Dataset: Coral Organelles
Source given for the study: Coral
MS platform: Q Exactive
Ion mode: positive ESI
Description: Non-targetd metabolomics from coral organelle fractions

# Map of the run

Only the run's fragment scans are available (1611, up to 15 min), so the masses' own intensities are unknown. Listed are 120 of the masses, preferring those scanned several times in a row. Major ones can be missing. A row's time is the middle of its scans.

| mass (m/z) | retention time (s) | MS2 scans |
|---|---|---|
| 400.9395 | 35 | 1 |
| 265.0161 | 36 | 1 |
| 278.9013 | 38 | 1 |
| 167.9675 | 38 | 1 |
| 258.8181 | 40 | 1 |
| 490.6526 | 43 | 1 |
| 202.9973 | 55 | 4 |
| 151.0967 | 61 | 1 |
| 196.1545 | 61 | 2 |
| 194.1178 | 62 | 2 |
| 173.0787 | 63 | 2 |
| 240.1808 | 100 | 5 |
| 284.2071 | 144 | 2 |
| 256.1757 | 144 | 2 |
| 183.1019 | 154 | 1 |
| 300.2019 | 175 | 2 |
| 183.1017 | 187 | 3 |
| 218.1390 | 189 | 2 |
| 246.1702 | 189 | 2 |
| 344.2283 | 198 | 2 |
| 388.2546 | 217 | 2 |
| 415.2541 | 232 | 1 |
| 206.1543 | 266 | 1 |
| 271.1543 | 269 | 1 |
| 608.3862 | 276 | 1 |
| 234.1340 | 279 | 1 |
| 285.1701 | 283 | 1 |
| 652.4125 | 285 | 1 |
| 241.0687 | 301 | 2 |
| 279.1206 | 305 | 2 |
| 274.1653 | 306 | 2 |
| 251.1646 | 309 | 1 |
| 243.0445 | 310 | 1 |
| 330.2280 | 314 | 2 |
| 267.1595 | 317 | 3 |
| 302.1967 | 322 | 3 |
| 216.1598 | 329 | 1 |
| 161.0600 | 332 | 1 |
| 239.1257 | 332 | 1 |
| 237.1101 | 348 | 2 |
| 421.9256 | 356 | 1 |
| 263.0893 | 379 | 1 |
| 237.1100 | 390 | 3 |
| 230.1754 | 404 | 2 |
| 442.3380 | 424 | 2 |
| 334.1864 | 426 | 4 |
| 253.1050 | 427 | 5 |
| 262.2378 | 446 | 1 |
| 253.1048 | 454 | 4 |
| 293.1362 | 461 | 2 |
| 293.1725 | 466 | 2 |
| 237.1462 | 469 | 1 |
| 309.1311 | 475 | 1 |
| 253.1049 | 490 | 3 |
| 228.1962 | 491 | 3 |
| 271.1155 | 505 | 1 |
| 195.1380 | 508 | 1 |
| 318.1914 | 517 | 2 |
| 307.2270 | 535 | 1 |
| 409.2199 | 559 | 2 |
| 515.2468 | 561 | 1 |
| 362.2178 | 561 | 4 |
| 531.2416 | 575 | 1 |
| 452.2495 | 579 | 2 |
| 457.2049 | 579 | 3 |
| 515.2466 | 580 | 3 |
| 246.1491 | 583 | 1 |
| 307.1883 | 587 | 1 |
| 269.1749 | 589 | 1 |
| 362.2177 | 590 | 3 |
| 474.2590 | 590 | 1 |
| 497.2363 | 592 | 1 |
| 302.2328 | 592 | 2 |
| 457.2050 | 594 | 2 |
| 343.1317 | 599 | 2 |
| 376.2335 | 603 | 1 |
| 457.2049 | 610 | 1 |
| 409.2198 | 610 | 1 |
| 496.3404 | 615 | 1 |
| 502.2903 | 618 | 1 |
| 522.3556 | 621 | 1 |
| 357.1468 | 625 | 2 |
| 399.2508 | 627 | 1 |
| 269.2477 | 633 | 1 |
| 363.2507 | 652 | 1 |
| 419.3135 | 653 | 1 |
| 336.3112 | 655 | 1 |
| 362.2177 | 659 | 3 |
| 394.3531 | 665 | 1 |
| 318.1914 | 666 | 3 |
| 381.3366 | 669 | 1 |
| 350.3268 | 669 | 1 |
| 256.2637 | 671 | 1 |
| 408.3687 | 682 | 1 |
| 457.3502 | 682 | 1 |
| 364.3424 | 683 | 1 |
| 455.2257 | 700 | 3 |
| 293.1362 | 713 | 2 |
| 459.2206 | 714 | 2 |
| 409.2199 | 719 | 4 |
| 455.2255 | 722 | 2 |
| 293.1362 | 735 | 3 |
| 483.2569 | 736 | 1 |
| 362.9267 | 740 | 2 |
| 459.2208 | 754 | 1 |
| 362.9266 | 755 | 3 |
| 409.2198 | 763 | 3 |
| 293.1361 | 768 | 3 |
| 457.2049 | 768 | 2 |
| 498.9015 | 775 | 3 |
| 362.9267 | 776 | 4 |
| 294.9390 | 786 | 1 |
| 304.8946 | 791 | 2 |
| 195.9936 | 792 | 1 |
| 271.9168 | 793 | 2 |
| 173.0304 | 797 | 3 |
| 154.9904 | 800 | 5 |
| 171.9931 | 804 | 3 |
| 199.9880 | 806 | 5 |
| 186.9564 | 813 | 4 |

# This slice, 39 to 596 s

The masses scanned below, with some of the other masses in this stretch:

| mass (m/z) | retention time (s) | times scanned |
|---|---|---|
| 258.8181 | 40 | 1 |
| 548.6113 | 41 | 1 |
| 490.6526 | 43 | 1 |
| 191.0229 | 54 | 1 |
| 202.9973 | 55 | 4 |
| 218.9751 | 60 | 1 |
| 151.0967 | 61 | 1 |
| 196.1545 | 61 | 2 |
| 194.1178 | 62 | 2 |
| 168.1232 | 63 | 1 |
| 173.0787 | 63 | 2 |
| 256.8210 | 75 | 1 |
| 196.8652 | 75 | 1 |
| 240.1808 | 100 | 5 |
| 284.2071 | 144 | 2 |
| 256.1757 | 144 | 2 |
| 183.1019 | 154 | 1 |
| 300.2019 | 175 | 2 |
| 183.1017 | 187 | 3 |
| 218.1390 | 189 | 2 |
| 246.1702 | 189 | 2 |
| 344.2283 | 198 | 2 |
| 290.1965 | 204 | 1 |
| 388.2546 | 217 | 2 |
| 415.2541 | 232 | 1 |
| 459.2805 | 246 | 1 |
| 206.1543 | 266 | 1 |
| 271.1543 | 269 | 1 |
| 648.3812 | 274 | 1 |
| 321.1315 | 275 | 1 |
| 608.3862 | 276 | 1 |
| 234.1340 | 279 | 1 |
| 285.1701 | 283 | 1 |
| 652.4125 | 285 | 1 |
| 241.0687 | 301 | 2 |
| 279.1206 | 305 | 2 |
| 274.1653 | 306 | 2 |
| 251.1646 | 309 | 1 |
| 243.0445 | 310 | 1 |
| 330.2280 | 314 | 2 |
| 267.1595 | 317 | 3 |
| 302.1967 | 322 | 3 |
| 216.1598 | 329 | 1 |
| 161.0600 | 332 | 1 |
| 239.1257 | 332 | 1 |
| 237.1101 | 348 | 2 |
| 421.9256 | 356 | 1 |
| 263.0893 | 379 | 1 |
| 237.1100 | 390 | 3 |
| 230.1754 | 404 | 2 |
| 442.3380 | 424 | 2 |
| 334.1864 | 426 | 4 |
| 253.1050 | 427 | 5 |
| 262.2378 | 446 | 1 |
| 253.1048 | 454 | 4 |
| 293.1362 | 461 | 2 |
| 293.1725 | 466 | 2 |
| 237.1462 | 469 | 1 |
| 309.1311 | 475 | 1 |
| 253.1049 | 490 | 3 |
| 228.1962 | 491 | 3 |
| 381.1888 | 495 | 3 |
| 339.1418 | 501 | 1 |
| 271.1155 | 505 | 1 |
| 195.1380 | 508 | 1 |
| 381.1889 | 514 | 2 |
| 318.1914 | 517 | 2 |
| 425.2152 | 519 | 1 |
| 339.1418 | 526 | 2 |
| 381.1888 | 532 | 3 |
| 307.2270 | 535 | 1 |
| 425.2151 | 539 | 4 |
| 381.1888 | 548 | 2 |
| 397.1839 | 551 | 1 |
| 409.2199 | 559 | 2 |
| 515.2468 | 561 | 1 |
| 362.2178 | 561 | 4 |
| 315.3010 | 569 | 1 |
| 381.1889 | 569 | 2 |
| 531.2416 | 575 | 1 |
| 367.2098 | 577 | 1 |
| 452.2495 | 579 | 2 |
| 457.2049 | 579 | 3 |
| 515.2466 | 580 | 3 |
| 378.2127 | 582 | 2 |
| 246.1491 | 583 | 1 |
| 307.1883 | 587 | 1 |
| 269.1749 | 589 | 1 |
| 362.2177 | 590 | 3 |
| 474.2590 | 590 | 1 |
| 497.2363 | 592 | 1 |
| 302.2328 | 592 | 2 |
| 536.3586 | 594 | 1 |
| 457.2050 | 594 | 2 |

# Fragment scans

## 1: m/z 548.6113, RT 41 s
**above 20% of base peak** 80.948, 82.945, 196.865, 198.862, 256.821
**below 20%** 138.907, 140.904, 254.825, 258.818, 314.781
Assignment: Reads as inorganic or metal-containing ion.

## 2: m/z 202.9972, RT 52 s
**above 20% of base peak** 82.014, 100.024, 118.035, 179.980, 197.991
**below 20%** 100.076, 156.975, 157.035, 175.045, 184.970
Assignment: Reads as magnesium adduct ion (MgC4H7N2O4S+).

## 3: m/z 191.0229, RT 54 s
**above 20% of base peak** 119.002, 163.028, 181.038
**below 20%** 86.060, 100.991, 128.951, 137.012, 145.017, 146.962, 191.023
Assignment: Reads as metal adduct ion.

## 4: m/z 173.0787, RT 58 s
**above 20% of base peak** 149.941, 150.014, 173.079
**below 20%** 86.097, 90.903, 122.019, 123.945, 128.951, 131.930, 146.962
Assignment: No annotation.

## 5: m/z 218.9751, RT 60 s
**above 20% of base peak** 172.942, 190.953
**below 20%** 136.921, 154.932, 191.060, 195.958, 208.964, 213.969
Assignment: Reads as inorganic or metal-containing ion.

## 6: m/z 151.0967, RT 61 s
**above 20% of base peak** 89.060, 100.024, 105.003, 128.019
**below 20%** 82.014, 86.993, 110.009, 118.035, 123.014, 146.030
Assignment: Ion formula C6H15O4+; adduct and structure open. Some main peaks are unassigned, so the spectrum may be mixed.

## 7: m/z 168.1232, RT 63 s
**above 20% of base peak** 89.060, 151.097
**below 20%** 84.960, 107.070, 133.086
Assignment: [M+NH4]+ of C6H14O4, probably Triethylene glycol, OCCOCCOCCO.
Peak formulas, by exact mass: m/z 151.097 C6H15O4+ (loss of NH3); m/z 133.086 C6H13O3+ (loss of H2O + NH3); m/z 107.070 C4H11O3+ (piece *OCCOCCO); m/z 89.060 C4H9O2+ (piece *CCOCCO)
Candidates for C6H14O4 [M+NH4]+, with the chance of each: Triethylene glycol, OCCOCCOCCO: 81%; something else: 19%

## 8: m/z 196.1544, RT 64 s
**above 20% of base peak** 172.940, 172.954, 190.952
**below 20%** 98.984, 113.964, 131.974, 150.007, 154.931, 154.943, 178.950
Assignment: Reads as inorganic or metal-containing ion. This scan alone may not settle the call.

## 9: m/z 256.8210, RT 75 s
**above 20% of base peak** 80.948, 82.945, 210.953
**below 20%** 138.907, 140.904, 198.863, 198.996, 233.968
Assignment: Reads as inorganic or metal-containing ion.

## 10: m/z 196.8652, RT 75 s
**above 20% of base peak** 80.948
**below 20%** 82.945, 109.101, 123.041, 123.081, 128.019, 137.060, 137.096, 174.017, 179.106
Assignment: Unknown.

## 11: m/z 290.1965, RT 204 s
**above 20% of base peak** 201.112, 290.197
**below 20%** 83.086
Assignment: Tentative composition C14H28NO5+.
Peak formulas, by exact mass: m/z 290.197 C14H28NO5+ precursor; m/z 201.112 C10H17O4+ (loss of C4H11NO); m/z 83.086 C6H11+

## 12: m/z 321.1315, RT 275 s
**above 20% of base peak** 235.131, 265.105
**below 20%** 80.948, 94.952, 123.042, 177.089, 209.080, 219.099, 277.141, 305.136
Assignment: Tentative composition C15H22NaO6+.
Peak formulas, by exact mass: m/z 277.141 C14H22NaO4+ (loss of CO2); m/z 265.105 C12H18NaO5+ (loss of C3H4O); m/z 235.131 C12H20NaO3+ (loss of C3H2O3); m/z 219.099 C11H16NaO3+; m/z 177.089 C9H14NaO2+

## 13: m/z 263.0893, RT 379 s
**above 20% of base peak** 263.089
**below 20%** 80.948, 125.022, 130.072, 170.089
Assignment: Tentative composition C12H16NaO5+.

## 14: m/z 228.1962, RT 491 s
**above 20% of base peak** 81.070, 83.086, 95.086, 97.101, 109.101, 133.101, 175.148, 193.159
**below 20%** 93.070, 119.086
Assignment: Ion formula C13H26NO2+; adduct and structure open.
Peak formulas, by exact mass: m/z 193.159 C13H21O+ (loss of H2O + NH3); m/z 175.148 C13H19+ (loss of 2 H2O + NH3); m/z 133.101 C10H13+; m/z 119.086 C9H11+; m/z 109.101 C8H13+; m/z 97.101 C7H13+; m/z 95.086 C7H11+; m/z 93.070 C7H9+; m/z 83.086 C6H11+; m/z 81.070 C6H9+

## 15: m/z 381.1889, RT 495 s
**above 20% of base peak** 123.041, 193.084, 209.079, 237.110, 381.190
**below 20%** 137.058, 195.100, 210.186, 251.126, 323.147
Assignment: C18H30NaO7+; most likely C18H30O7 as [M+Na]+. No structure assigned.
Peak formulas, by exact mass: m/z 381.190 C18H30NaO7+ precursor; m/z 323.147 C15H24NaO6+ (loss of C3H6O); m/z 251.126 C12H20NaO4+; m/z 237.110 C11H18NaO4+; m/z 209.079 C9H14NaO4+; m/z 195.100 C9H16NaO3+; m/z 193.084 C9H14NaO3+; m/z 137.058 C6H10NaO2+

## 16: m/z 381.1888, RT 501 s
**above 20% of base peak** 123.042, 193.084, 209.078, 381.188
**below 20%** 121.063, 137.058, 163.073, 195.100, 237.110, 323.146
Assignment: C18H30NaO7+; most likely C18H30O7 as [M+Na]+. No structure assigned.
Peak formulas, by exact mass: m/z 381.188 C18H30NaO7+ precursor; m/z 323.146 C15H24NaO6+ (loss of C3H6O); m/z 237.110 C11H18NaO4+; m/z 209.078 C9H14NaO4+; m/z 195.100 C9H16NaO3+; m/z 193.084 C9H14NaO3+; m/z 163.073 C8H12NaO2+; m/z 137.058 C6H10NaO2+; m/z 121.063 C6H10NaO+

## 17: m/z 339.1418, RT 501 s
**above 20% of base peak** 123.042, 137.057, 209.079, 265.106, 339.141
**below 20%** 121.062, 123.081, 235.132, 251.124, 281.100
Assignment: C15H24NaO7+; most likely C15H24O7 as [M+Na]+. No structure assigned.
Peak formulas, by exact mass: m/z 339.141 C15H24NaO7+ precursor; m/z 281.100 C12H18NaO6+ (loss of C3H6O); m/z 265.106 C12H18NaO5+ (loss of C3H6O2); m/z 235.132 C12H20NaO3+; m/z 209.079 C9H14NaO4+; m/z 137.057 C6H10NaO2+; m/z 121.062 C6H10NaO+

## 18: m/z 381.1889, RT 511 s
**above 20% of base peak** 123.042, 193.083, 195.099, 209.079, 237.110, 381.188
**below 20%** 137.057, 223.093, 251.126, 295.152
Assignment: C18H30NaO7+; most likely C18H30O7 as [M+Na]+. No structure assigned.
Peak formulas, by exact mass: m/z 381.188 C18H30NaO7+ precursor; m/z 295.152 C14H24NaO5+ (loss of C4H6O2); m/z 251.126 C12H20NaO4+; m/z 237.110 C11H18NaO4+; m/z 223.093 C10H16NaO4+; m/z 209.079 C9H14NaO4+; m/z 195.099 C9H16NaO3+; m/z 193.083 C9H14NaO3+; m/z 137.057 C6H10NaO2+

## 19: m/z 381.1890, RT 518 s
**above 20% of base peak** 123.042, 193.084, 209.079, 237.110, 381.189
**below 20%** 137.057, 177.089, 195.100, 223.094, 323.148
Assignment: C18H30NaO7+; most likely C18H30O7 as [M+Na]+. No structure assigned.
Peak formulas, by exact mass: m/z 381.189 C18H30NaO7+ precursor; m/z 323.148 C15H24NaO6+ (loss of C3H6O); m/z 237.110 C11H18NaO4+; m/z 223.094 C10H16NaO4+; m/z 209.079 C9H14NaO4+; m/z 195.100 C9H16NaO3+; m/z 193.084 C9H14NaO3+; m/z 177.089 C9H14NaO2+; m/z 137.057 C6H10NaO2+

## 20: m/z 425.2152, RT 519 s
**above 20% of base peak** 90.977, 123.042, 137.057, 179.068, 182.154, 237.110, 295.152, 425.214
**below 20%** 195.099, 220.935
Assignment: C20H34NaO8+; most likely C20H34O8 as [M+Na]+. No structure assigned.
Peak formulas, by exact mass: m/z 425.214 C20H34NaO8+ precursor; m/z 295.152 C14H24NaO5+; m/z 237.110 C11H18NaO4+; m/z 195.099 C9H16NaO3+; m/z 179.068 C8H12NaO3+; m/z 137.057 C6H10NaO2+

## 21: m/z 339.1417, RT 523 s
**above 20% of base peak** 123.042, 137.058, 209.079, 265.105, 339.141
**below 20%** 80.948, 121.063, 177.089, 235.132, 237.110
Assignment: C15H24NaO7+; most likely C15H24O7 as [M+Na]+. No structure assigned.
Peak formulas, by exact mass: m/z 339.141 C15H24NaO7+ precursor; m/z 265.105 C12H18NaO5+ (loss of C3H6O2); m/z 237.110 C11H18NaO4+; m/z 209.079 C9H14NaO4+; m/z 177.089 C9H14NaO2+; m/z 137.058 C6H10NaO2+; m/z 121.063 C6H10NaO+

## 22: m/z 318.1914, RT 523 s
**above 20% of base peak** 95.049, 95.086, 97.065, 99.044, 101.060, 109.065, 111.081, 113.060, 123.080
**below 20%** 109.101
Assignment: Ion formula C15H28NO6+; adduct and structure open.
Peak formulas, by exact mass: m/z 113.060 C6H9O2+; m/z 111.081 C7H11O+; m/z 109.101 C8H13+; m/z 109.065 C7H9O+; m/z 101.060 C5H9O2+; m/z 99.044 C5H7O2+; m/z 97.065 C6H9O+; m/z 95.086 C7H11+; m/z 95.049 C6H7O+

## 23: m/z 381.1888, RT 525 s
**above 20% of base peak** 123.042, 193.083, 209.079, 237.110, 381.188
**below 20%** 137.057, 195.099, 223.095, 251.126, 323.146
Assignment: C18H30NaO7+; most likely C18H30O7 as [M+Na]+. No structure assigned.
Peak formulas, by exact mass: m/z 381.188 C18H30NaO7+ precursor; m/z 323.146 C15H24NaO6+ (loss of C3H6O); m/z 251.126 C12H20NaO4+; m/z 237.110 C11H18NaO4+; m/z 223.095 C10H16NaO4+; m/z 209.079 C9H14NaO4+; m/z 195.099 C9H16NaO3+; m/z 193.083 C9H14NaO3+; m/z 137.057 C6H10NaO2+

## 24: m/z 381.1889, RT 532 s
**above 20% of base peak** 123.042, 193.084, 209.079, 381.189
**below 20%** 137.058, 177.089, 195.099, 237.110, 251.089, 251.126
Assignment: C18H30NaO7+; most likely C18H30O7 as [M+Na]+. No structure assigned.
Peak formulas, by exact mass: m/z 381.189 C18H30NaO7+ precursor; m/z 251.126 C12H20NaO4+; m/z 251.089 C11H16NaO5+; m/z 237.110 C11H18NaO4+; m/z 209.079 C9H14NaO4+; m/z 195.099 C9H16NaO3+; m/z 193.084 C9H14NaO3+; m/z 177.089 C9H14NaO2+; m/z 137.058 C6H10NaO2+

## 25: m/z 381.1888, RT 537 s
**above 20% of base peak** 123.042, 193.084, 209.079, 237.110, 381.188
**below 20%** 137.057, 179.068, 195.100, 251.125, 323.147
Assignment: C18H30NaO7+; most likely C18H30O7 as [M+Na]+. No structure assigned.
Peak formulas, by exact mass: m/z 381.188 C18H30NaO7+ precursor; m/z 323.147 C15H24NaO6+ (loss of C3H6O); m/z 251.125 C12H20NaO4+; m/z 237.110 C11H18NaO4+; m/z 209.079 C9H14NaO4+; m/z 195.100 C9H16NaO3+; m/z 193.084 C9H14NaO3+; m/z 179.068 C8H12NaO3+; m/z 137.057 C6H10NaO2+

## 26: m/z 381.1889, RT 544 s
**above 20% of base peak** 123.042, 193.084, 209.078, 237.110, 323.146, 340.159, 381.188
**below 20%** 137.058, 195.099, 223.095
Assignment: C18H30NaO7+; most likely C18H30O7 as [M+Na]+. No structure assigned.
Peak formulas, by exact mass: m/z 381.188 C18H30NaO7+ precursor; m/z 323.146 C15H24NaO6+ (loss of C3H6O); m/z 237.110 C11H18NaO4+; m/z 223.095 C10H16NaO4+; m/z 209.078 C9H14NaO4+; m/z 195.099 C9H16NaO3+; m/z 193.084 C9H14NaO3+; m/z 137.058 C6H10NaO2+

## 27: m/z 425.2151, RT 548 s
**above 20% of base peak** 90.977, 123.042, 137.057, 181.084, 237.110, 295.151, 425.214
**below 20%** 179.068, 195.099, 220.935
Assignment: C20H34NaO8+; most likely C20H34O8 as [M+Na]+. No structure assigned.
Peak formulas, by exact mass: m/z 425.214 C20H34NaO8+ precursor; m/z 295.151 C14H24NaO5+; m/z 237.110 C11H18NaO4+; m/z 195.099 C9H16NaO3+; m/z 181.084 C8H14NaO3+; m/z 179.068 C8H12NaO3+; m/z 137.057 C6H10NaO2+

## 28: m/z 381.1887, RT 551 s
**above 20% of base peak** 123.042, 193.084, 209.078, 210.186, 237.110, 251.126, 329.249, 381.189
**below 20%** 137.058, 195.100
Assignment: C18H30NaO7+; most likely C18H30O7 as [M+Na]+. No structure assigned.
Peak formulas, by exact mass: m/z 381.189 C18H30NaO7+ precursor; m/z 251.126 C12H20NaO4+; m/z 237.110 C11H18NaO4+; m/z 209.078 C9H14NaO4+; m/z 195.100 C9H16NaO3+; m/z 193.084 C9H14NaO3+; m/z 137.058 C6H10NaO2+

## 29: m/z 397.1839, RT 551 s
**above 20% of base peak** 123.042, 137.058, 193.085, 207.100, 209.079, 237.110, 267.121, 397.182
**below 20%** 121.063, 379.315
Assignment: C18H30NaO8+; most likely C18H30O8 as [M+Na]+. No structure assigned.
Peak formulas, by exact mass: m/z 397.182 C18H30NaO8+ precursor; m/z 267.121 C12H20NaO5+; m/z 237.110 C11H18NaO4+; m/z 209.079 C9H14NaO4+; m/z 207.100 C10H16NaO3+; m/z 193.085 C9H14NaO3+; m/z 137.058 C6H10NaO2+; m/z 121.063 C6H10NaO+

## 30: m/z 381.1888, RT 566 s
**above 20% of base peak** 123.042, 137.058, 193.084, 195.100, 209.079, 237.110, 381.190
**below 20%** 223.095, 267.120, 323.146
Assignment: C18H30NaO7+; most likely C18H30O7 as [M+Na]+. No structure assigned.
Peak formulas, by exact mass: m/z 381.190 C18H30NaO7+ precursor; m/z 323.146 C15H24NaO6+ (loss of C3H6O); m/z 237.110 C11H18NaO4+; m/z 223.095 C10H16NaO4+; m/z 209.079 C9H14NaO4+; m/z 195.100 C9H16NaO3+; m/z 193.084 C9H14NaO3+; m/z 137.058 C6H10NaO2+

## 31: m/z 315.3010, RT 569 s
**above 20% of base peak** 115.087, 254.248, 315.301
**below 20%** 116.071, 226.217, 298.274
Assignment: C18H39N2O2+; most likely C18H38N2O2 as [M+H]+. No structure assigned.
Peak formulas, by exact mass: m/z 315.301 C18H39N2O2+ precursor; m/z 298.274 C18H36NO2+ (loss of NH3); m/z 254.248 C16H32NO+ (loss of C2H7NO); m/z 226.217 C14H28NO+ (loss of C4H11NO); m/z 116.071 C5H10NO2+; m/z 115.087 C5H11N2O+

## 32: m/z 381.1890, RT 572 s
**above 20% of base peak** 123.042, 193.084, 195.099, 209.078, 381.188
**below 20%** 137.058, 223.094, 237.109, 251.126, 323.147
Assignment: C18H30NaO7+; most likely C18H30O7 as [M+Na]+. No structure assigned.
Peak formulas, by exact mass: m/z 381.188 C18H30NaO7+ precursor; m/z 323.147 C15H24NaO6+ (loss of C3H6O); m/z 251.126 C12H20NaO4+; m/z 237.109 C11H18NaO4+; m/z 223.094 C10H16NaO4+; m/z 209.078 C9H14NaO4+; m/z 195.099 C9H16NaO3+; m/z 193.084 C9H14NaO3+; m/z 137.058 C6H10NaO2+

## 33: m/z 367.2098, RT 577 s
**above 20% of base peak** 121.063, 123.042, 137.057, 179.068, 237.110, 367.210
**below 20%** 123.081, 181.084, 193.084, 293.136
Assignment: C18H32NaO6+; most likely C18H32O6 as [M+Na]+. No structure assigned.
Peak formulas, by exact mass: m/z 367.210 C18H32NaO6+ precursor; m/z 293.136 C14H22NaO5+ (loss of C4H10O); m/z 237.110 C11H18NaO4+; m/z 193.084 C9H14NaO3+; m/z 181.084 C8H14NaO3+; m/z 179.068 C8H12NaO3+; m/z 137.057 C6H10NaO2+; m/z 121.063 C6H10NaO+

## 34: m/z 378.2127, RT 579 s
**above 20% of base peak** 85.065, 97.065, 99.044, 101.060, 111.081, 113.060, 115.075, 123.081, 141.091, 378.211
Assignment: C17H32NO8+; most likely C17H28O8 as [M+NH4]+. No structure assigned.
Peak formulas, by exact mass: m/z 378.211 C17H32NO8+ precursor; m/z 141.091 C8H13O2+; m/z 115.075 C6H11O2+; m/z 113.060 C6H9O2+; m/z 111.081 C7H11O+; m/z 101.060 C5H9O2+; m/z 99.044 C5H7O2+; m/z 97.065 C6H9O+; m/z 85.065 C5H9O+
Candidates for C17H28O8 [M+NH4]+, with the chance of each: C(OCC(COCC1CO1)(COCC1CO1)COCC1CO1)C1CO1: 22%; something else: 78%

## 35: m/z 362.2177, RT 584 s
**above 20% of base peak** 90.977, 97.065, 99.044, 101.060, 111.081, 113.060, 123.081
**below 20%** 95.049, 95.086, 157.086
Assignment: C17H32NO7+; most likely C17H28O7 as [M+NH4]+. No structure assigned.
Peak formulas, by exact mass: m/z 157.086 C8H13O3+; m/z 113.060 C6H9O2+; m/z 111.081 C7H11O+; m/z 101.060 C5H9O2+; m/z 99.044 C5H7O2+; m/z 97.065 C6H9O+; m/z 95.086 C7H11+; m/z 95.049 C6H7O+

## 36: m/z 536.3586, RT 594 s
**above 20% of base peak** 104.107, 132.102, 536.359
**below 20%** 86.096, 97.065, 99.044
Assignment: Precursor ion composition C30H50NO7+; no structure assigned.
Peak formulas, by exact mass: m/z 536.359 C30H50NO7+ precursor; m/z 132.102 C6H14NO2+; m/z 104.107 C5H14NO+; m/z 99.044 C5H7O2+; m/z 97.065 C6H9O+; m/z 86.096 C5H12N+

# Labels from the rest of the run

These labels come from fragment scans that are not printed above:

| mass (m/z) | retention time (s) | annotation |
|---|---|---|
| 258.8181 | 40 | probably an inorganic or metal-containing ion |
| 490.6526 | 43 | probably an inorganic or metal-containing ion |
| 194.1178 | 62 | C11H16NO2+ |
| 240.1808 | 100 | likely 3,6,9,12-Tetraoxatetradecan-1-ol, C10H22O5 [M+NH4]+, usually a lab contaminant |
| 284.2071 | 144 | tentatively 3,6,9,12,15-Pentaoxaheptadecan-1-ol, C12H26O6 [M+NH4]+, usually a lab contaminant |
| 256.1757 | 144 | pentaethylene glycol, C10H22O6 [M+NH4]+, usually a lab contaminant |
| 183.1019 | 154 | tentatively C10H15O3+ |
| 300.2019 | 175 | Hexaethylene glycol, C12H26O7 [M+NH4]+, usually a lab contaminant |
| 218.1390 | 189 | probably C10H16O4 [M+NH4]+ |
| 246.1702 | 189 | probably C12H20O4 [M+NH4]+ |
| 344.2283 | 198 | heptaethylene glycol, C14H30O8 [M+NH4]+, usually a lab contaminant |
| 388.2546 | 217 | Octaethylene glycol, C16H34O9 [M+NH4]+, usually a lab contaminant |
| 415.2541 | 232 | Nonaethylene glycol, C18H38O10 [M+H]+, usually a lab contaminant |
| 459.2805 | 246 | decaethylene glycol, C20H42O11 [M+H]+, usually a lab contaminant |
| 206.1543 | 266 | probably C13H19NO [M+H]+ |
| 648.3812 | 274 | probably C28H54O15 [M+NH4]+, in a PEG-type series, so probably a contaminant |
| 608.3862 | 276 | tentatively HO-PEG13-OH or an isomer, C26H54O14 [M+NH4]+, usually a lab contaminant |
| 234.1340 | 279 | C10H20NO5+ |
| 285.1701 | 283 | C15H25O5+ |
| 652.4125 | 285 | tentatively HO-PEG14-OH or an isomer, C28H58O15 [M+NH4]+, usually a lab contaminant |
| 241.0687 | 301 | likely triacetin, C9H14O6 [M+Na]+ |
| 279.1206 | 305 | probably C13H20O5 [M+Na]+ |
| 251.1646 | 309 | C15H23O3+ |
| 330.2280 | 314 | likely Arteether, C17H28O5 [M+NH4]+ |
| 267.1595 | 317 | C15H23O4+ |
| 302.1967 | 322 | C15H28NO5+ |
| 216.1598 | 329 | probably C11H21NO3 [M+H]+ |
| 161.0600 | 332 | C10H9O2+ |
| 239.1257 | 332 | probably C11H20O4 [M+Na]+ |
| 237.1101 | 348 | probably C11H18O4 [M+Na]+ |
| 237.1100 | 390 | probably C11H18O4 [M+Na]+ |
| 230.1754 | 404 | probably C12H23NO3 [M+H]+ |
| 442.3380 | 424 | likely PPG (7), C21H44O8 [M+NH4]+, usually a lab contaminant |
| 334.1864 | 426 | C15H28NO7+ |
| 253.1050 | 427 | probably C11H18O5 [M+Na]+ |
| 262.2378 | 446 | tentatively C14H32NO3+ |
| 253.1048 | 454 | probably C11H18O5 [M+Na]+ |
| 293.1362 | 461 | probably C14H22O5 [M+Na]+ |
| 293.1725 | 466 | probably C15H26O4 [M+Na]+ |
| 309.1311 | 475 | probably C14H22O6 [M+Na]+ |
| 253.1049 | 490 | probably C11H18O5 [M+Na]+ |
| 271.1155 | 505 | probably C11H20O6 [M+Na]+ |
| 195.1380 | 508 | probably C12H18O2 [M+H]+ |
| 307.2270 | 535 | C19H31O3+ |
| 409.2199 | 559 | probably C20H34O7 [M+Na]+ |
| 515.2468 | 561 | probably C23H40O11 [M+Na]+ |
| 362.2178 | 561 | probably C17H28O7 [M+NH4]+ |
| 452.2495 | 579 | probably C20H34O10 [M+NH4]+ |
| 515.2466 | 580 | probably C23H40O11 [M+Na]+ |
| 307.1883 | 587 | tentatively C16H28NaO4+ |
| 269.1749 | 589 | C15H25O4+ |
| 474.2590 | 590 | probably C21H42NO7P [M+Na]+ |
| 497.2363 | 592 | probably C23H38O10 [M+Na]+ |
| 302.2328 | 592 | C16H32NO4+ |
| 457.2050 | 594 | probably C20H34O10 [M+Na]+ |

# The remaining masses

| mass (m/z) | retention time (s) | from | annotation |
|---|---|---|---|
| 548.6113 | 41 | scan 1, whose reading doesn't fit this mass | unlabelled |
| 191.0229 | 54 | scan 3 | probably a metal adduct ion |
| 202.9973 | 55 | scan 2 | probably a magnesium adduct ion |
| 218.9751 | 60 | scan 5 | probably an inorganic or metal-containing ion |
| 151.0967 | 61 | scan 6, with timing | probably [M+H]+ of the molecule that gives 168.1232 (likely Triethylene glycol), usually a lab contaminant |
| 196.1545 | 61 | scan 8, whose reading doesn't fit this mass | unlabelled |
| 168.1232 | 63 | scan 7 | likely Triethylene glycol, C6H14O4 [M+NH4]+, usually a lab contaminant |
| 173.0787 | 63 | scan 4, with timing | probably [M+Na]+ of the molecule that gives 168.1232 (likely Triethylene glycol), usually a lab contaminant |
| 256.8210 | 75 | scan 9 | probably an inorganic or metal-containing ion |
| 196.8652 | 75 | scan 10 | unlabelled |
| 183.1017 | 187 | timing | probably [M+H-H2O]+ of the molecule that gives 218.1390 (C10H16O4) |
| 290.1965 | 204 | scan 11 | tentatively C14H28NO5+ |
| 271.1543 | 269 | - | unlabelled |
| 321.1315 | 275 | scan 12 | tentatively C15H22NaO6+ |
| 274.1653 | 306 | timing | probably [M+NH4]+ of the molecule that gives 279.1206 (C13H20O5) |
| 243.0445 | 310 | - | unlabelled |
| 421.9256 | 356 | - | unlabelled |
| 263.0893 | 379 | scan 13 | tentatively C12H16NaO5+ |
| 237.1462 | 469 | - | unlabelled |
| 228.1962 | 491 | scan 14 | C13H26NO2+ |
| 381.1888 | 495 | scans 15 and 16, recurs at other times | probably C18H30O7 [M+Na]+ (perhaps background, or a peak's tail) |
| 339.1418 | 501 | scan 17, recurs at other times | probably C15H24O7 [M+Na]+ (perhaps background, or a peak's tail) |
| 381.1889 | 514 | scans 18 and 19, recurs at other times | probably C18H30O7 [M+Na]+ (perhaps background, or a peak's tail) |
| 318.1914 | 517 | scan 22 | C15H28NO6+ |
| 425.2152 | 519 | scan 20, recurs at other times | probably C20H34O8 [M+Na]+ (perhaps background, or a peak's tail) |
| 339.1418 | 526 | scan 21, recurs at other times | probably C15H24O7 [M+Na]+ (perhaps background, or a peak's tail) |
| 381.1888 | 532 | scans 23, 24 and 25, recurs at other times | probably C18H30O7 [M+Na]+ (perhaps background, or a peak's tail) |
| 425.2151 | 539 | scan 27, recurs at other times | probably C20H34O8 [M+Na]+ (perhaps background, or a peak's tail) |
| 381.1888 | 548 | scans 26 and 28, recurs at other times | probably C18H30O7 [M+Na]+ (perhaps background, or a peak's tail) |
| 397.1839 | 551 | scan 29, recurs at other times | probably C18H30O8 [M+Na]+ (perhaps background, or a peak's tail) |
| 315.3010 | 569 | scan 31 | probably C18H38N2O2 [M+H]+ |
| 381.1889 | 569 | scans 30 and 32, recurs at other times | probably C18H30O7 [M+Na]+ (perhaps background, or a peak's tail) |
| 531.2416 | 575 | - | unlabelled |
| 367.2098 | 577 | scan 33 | probably C18H32O6 [M+Na]+ |
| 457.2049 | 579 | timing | probably [M+Na]+ of the molecule that gives 452.2495 (C20H34O10) |
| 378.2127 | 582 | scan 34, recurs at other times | probably C17H28O8 [M+NH4]+ (perhaps background, or a peak's tail) |
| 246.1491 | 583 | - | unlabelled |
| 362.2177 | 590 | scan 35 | probably C17H28O7 [M+NH4]+ |
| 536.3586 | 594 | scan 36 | C30H50NO7+ |

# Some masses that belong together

- At 63 s, 3 masses probably come from one molecule, likely Triethylene glycol (C6H14O4), usually a lab contaminant: 168.1232 [M+NH4]+, 151.0967 [M+H]+ and 173.0787 [M+Na]+.
- At 189 s, 2 masses probably come from one molecule, C10H16O4: 218.1390 [M+NH4]+ and 183.1017 [M+H-H2O]+.
- At 305 s, 2 masses probably come from one molecule, C13H20O5: 279.1206 [M+Na]+ and 274.1653 [M+NH4]+.
- At 579 s, 2 masses probably come from one molecule, C20H34O10: 452.2495 [M+NH4]+ and 457.2049 [M+Na]+.